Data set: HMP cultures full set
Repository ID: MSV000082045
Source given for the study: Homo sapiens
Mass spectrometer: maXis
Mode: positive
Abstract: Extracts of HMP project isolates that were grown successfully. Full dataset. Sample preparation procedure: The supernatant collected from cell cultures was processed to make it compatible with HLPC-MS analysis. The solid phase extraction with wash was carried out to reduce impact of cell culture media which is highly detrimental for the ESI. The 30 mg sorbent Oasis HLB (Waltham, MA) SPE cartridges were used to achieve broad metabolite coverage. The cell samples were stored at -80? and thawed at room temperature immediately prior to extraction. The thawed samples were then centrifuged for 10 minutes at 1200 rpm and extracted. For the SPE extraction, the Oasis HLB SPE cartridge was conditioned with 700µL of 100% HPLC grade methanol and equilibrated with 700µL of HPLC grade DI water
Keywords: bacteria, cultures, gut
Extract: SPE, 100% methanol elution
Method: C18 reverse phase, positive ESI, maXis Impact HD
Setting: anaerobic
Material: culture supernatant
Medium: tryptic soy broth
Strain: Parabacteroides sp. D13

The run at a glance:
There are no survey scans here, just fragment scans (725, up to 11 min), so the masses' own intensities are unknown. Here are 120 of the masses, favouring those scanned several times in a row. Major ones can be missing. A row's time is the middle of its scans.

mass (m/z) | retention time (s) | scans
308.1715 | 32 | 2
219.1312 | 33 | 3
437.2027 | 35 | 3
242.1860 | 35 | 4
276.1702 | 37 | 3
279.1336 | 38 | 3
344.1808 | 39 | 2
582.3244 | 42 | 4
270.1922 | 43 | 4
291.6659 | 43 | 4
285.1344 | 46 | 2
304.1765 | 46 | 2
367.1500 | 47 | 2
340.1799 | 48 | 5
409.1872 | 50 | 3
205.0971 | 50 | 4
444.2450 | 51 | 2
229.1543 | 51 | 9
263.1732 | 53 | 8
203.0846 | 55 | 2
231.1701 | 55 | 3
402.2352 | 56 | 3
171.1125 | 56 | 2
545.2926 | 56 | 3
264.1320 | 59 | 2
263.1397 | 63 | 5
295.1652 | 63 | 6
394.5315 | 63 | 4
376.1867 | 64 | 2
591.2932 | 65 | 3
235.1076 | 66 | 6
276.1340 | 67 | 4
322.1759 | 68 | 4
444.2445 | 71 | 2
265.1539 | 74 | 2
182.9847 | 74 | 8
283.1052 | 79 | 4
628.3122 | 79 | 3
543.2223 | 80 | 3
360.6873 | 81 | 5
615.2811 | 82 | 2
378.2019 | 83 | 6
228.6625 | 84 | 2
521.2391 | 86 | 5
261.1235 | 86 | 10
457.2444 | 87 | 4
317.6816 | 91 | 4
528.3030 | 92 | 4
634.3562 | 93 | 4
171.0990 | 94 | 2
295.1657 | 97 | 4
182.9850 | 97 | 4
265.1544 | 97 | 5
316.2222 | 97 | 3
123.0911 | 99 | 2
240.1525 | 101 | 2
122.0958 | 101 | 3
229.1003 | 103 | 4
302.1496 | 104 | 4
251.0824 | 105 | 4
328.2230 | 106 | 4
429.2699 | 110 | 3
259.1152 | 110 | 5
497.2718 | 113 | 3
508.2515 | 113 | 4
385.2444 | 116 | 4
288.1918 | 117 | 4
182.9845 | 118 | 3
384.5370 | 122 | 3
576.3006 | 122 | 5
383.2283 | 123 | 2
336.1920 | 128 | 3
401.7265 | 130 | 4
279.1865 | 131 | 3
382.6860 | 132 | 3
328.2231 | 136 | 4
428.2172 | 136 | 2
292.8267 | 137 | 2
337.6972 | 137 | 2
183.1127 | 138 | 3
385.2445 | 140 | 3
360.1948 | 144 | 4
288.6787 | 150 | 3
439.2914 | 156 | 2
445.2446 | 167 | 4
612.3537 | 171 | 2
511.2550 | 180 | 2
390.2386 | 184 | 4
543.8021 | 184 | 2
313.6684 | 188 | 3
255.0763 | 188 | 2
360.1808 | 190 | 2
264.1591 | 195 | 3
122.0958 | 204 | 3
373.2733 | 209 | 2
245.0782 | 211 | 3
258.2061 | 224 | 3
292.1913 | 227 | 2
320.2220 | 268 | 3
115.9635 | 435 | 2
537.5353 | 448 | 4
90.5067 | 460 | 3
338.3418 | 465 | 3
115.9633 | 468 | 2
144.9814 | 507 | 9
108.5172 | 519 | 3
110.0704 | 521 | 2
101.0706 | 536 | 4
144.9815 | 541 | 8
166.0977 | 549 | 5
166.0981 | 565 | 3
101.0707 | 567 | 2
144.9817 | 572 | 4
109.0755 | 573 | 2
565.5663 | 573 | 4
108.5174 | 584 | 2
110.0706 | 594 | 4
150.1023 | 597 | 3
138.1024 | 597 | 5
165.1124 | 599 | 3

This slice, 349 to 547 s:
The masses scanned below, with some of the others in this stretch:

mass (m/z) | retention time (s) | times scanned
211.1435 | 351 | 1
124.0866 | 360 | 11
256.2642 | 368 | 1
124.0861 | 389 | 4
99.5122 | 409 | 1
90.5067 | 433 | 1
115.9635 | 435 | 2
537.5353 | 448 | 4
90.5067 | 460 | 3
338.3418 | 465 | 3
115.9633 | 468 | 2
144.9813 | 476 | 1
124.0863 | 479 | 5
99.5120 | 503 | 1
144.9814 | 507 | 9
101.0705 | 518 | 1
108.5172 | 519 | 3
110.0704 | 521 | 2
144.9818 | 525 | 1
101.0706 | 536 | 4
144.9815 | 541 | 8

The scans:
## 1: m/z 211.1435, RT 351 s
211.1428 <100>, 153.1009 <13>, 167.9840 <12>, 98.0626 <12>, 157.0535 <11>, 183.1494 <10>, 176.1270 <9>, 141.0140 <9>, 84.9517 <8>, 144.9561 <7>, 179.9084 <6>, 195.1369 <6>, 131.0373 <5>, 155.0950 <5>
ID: Likely formula C11H18N2O2 ([M+H]+, ion C11H19N2O2+).

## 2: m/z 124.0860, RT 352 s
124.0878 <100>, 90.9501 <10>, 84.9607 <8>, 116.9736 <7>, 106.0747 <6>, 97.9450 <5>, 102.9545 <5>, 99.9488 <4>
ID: Ion formula probably C6H10N3+. A better scan would help confirm this.

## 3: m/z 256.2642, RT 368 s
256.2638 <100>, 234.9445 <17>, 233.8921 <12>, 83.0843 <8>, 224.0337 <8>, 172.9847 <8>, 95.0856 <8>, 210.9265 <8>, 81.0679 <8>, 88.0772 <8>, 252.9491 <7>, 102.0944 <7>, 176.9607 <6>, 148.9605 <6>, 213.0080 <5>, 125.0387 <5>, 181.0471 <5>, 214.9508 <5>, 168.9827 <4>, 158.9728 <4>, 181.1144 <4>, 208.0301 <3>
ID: Ion formula probably C16H34NO+. A better scan would help confirm this.

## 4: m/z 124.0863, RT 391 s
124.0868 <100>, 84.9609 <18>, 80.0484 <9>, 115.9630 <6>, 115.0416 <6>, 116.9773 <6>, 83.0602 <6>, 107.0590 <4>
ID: The ion is C6H10N3+. A better scan would help confirm this.

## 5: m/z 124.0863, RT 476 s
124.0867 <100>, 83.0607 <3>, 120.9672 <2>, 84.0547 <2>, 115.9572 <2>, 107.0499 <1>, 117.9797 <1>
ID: Ion formula probably C6H10N3+.

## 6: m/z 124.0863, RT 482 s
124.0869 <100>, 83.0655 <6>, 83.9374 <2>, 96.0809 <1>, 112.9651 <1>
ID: The ion is C6H10N3+. A better scan would help confirm this.

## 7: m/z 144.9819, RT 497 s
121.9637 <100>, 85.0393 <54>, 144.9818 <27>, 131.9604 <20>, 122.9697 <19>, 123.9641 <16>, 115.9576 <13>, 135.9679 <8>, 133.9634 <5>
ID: Likely inorganic or metal-containing ion.

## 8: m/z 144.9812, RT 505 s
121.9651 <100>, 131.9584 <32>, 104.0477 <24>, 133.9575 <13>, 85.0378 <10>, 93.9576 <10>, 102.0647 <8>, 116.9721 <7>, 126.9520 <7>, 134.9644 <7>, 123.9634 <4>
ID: Likely inorganic or metal-containing ion.

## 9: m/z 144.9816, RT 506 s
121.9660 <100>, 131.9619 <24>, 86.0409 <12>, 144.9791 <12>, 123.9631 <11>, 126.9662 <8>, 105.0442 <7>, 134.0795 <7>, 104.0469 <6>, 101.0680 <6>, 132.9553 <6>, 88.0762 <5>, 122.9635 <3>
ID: Likely inorganic or metal-containing ion.

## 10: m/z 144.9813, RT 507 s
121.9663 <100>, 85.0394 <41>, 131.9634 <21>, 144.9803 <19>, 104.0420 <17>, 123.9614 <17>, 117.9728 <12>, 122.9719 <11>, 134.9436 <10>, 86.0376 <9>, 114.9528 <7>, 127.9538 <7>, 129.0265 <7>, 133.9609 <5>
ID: Likely inorganic or metal-containing ion.

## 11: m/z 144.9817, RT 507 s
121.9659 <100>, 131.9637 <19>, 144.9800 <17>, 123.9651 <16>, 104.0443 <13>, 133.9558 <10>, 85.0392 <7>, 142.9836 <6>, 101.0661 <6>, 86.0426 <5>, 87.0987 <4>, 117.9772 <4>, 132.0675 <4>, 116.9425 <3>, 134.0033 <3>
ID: Ion formula probably C2H7ClO3P+. A better scan would help confirm this. Much of the strong signal is not assigned to this ion.

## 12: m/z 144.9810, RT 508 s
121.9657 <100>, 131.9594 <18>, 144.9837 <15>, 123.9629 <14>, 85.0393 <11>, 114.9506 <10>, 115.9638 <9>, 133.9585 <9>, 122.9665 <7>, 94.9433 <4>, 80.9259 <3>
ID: Likely inorganic or metal-containing ion.

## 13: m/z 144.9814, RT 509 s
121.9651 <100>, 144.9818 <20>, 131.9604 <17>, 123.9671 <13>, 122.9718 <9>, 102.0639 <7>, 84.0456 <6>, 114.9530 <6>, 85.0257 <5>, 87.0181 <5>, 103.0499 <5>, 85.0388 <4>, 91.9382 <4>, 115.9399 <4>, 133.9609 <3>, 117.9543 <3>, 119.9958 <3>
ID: Likely inorganic or metal-containing ion.

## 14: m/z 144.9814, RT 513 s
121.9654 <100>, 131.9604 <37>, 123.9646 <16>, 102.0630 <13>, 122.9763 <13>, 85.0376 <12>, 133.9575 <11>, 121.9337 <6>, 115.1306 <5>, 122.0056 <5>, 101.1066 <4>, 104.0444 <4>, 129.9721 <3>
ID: Likely inorganic or metal-containing ion.

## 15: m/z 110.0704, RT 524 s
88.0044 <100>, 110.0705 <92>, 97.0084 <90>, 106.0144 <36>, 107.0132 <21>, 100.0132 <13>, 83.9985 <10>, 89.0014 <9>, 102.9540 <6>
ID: Ion formula probably C5H8N3+. A better scan would help confirm this. Much of the strong signal is not assigned to this ion.

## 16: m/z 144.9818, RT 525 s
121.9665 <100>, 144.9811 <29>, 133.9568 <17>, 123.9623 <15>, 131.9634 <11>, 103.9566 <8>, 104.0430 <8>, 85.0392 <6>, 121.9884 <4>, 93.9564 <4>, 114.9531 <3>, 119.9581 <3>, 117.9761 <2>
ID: Likely inorganic or metal-containing ion.

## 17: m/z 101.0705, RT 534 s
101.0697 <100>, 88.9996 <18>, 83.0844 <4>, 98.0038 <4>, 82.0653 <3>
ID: Ion formula probably C4H9N2O+. A better scan would help confirm this.

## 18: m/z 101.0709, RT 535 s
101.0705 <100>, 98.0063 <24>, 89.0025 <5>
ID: Ion formula probably C4H9N2O+. A better scan would help confirm this.

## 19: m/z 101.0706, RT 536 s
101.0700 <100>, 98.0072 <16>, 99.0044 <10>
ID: Ion formula probably C4H9N2O+. A better scan would help confirm this.

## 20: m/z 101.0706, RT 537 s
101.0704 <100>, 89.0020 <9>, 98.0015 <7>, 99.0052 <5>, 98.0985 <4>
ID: Ion formula probably C4H9N2O+.

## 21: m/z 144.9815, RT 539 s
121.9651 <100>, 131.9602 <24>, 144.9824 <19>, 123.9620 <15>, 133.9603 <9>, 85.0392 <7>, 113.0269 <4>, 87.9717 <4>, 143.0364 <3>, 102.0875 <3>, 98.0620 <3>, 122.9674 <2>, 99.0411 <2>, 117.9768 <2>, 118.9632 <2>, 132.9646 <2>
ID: Likely inorganic or metal-containing ion.

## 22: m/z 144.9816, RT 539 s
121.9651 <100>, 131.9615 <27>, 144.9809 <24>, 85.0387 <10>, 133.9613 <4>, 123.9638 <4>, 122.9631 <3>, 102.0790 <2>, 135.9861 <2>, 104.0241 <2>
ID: Likely inorganic or metal-containing ion.

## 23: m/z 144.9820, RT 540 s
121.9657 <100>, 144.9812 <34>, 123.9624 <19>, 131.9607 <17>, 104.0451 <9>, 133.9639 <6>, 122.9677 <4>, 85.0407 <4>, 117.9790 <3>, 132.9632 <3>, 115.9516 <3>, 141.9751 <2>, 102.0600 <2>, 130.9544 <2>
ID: Likely inorganic or metal-containing ion.

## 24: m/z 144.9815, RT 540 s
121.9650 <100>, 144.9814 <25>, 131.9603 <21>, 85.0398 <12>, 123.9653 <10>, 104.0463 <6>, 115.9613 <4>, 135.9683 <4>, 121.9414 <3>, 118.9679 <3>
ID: Ion formula probably C2H7ClO3P+. A better scan would help confirm this. Much of the strong signal is not assigned to this ion.

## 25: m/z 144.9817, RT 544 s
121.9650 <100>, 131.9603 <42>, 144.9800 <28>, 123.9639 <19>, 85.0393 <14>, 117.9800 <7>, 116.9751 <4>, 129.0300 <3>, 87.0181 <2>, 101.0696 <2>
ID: Likely inorganic or metal-containing ion.

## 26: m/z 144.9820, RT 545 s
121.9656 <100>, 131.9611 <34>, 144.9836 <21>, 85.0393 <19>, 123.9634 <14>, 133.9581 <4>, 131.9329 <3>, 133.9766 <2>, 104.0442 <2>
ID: Likely inorganic or metal-containing ion.

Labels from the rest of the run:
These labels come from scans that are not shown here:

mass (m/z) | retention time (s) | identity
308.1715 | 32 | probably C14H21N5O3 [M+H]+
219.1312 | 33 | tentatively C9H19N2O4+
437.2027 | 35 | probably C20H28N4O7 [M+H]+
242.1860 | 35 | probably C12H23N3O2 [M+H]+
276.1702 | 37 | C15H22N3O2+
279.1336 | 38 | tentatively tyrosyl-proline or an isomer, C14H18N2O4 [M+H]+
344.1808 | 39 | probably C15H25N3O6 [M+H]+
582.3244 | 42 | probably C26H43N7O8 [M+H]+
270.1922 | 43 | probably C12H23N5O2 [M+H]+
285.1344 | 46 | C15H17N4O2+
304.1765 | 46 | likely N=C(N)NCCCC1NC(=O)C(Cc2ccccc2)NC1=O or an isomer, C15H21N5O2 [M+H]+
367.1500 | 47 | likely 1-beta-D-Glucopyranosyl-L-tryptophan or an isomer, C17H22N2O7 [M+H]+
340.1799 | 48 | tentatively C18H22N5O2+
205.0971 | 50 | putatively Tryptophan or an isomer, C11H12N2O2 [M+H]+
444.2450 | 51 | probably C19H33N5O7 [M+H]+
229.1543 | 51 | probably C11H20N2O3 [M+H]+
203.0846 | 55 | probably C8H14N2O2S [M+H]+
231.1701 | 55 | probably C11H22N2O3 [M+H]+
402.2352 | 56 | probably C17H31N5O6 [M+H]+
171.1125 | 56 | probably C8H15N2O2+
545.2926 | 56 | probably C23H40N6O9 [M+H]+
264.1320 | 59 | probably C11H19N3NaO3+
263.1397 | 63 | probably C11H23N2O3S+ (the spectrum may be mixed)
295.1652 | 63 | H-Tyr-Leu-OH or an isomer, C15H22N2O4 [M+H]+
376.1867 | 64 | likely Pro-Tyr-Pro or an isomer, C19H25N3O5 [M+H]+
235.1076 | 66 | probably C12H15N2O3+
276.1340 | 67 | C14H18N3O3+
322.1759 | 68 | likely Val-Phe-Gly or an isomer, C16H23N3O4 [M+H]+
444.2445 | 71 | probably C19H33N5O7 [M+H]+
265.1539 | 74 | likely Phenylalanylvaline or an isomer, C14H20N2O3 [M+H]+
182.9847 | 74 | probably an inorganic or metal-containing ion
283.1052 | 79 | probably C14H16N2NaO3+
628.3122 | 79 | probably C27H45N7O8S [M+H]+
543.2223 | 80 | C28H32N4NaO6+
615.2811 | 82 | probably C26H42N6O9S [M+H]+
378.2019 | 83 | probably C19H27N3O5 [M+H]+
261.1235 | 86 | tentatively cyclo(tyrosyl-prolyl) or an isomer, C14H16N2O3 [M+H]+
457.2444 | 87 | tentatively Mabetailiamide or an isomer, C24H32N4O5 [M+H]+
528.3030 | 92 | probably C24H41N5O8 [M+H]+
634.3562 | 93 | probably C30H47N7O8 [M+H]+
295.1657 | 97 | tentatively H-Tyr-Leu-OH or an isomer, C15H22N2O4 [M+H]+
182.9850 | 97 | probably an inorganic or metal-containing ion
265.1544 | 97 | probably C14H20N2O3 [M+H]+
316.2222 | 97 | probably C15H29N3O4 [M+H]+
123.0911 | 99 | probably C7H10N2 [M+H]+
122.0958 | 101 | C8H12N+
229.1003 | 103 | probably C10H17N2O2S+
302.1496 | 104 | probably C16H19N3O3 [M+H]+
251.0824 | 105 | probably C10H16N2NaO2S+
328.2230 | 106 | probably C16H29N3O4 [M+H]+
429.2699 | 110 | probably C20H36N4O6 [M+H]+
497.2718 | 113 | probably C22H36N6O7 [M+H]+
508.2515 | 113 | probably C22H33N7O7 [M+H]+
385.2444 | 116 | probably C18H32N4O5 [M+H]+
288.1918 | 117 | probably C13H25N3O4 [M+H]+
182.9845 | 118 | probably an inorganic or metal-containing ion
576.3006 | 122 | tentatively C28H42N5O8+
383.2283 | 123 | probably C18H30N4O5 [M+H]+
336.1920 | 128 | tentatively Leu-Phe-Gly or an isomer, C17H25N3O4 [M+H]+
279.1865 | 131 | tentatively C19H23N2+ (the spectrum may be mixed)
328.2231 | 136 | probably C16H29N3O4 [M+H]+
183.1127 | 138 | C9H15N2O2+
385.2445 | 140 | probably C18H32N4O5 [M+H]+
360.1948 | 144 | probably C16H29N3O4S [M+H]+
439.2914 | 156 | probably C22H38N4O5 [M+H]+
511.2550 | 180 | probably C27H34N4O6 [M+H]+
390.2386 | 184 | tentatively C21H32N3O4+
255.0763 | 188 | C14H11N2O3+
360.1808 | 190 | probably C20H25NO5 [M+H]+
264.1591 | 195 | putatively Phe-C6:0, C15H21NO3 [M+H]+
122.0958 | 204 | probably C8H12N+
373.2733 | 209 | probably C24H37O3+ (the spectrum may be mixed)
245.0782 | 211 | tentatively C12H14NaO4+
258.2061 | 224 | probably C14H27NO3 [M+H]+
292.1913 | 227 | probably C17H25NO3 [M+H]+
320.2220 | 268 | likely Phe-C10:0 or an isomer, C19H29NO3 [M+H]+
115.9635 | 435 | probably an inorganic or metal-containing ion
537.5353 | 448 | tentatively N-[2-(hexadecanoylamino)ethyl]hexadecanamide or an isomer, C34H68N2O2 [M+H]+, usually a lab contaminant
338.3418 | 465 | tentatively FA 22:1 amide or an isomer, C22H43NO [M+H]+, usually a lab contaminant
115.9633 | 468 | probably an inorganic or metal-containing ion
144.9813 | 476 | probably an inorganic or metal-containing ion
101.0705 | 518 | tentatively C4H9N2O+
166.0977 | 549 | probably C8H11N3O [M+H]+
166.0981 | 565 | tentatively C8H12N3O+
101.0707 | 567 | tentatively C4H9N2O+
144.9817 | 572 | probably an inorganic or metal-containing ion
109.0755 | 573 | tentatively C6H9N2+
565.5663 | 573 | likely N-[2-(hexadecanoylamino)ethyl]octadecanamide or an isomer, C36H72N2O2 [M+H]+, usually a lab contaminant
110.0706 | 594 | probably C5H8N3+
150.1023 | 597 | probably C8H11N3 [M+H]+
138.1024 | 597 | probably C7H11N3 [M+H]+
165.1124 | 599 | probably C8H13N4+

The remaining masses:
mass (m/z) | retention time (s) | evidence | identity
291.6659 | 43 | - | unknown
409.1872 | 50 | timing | probably [2M+H]+ of the molecule that gives 205.0971 (putatively Tryptophan or an isomer)
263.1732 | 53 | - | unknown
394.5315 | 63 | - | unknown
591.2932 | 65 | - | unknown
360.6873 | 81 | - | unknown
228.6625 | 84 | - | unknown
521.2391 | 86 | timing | probably [2M+H]+ of the molecule that gives 261.1235 (tentatively cyclo(tyrosyl-prolyl) or an isomer)
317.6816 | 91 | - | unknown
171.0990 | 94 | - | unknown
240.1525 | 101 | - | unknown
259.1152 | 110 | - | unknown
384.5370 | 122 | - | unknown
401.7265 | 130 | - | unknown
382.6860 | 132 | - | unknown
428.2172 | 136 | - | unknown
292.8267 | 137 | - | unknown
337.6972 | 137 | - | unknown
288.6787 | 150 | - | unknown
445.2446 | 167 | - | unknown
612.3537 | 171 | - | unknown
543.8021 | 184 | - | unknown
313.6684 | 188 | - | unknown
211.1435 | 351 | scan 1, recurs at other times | probably C11H18N2O2 [M+H]+ (perhaps background, or a peak's tail)
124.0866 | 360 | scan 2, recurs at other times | tentatively C6H10N3+ (perhaps background, or a peak's tail)
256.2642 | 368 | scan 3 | tentatively C16H34NO+
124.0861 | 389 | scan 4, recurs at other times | probably C6H10N3+ (perhaps background, or a peak's tail)
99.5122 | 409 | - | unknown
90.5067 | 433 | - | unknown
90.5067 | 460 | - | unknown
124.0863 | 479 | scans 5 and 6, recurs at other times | tentatively C6H10N3+ (perhaps background, or a peak's tail)
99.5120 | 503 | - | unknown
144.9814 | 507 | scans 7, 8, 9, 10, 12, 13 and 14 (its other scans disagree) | probably an inorganic or metal-containing ion
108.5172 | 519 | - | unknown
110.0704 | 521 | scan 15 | tentatively C5H8N3+ (the spectrum may be mixed)
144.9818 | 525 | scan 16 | probably an inorganic or metal-containing ion
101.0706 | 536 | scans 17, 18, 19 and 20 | tentatively C4H9N2O+
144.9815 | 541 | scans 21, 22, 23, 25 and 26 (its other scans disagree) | probably an inorganic or metal-containing ion
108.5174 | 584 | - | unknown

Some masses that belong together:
- At 50 s, 2 masses probably come from one molecule, putatively Tryptophan or an isomer (C11H12N2O2): 205.0971 [M+H]+ and 409.1872 [2M+H]+.
- At 86 s, 2 masses probably come from one molecule, tentatively cyclo(tyrosyl-prolyl) or an isomer (C14H16N2O3): 261.1235 [M+H]+ and 521.2391 [2M+H]+.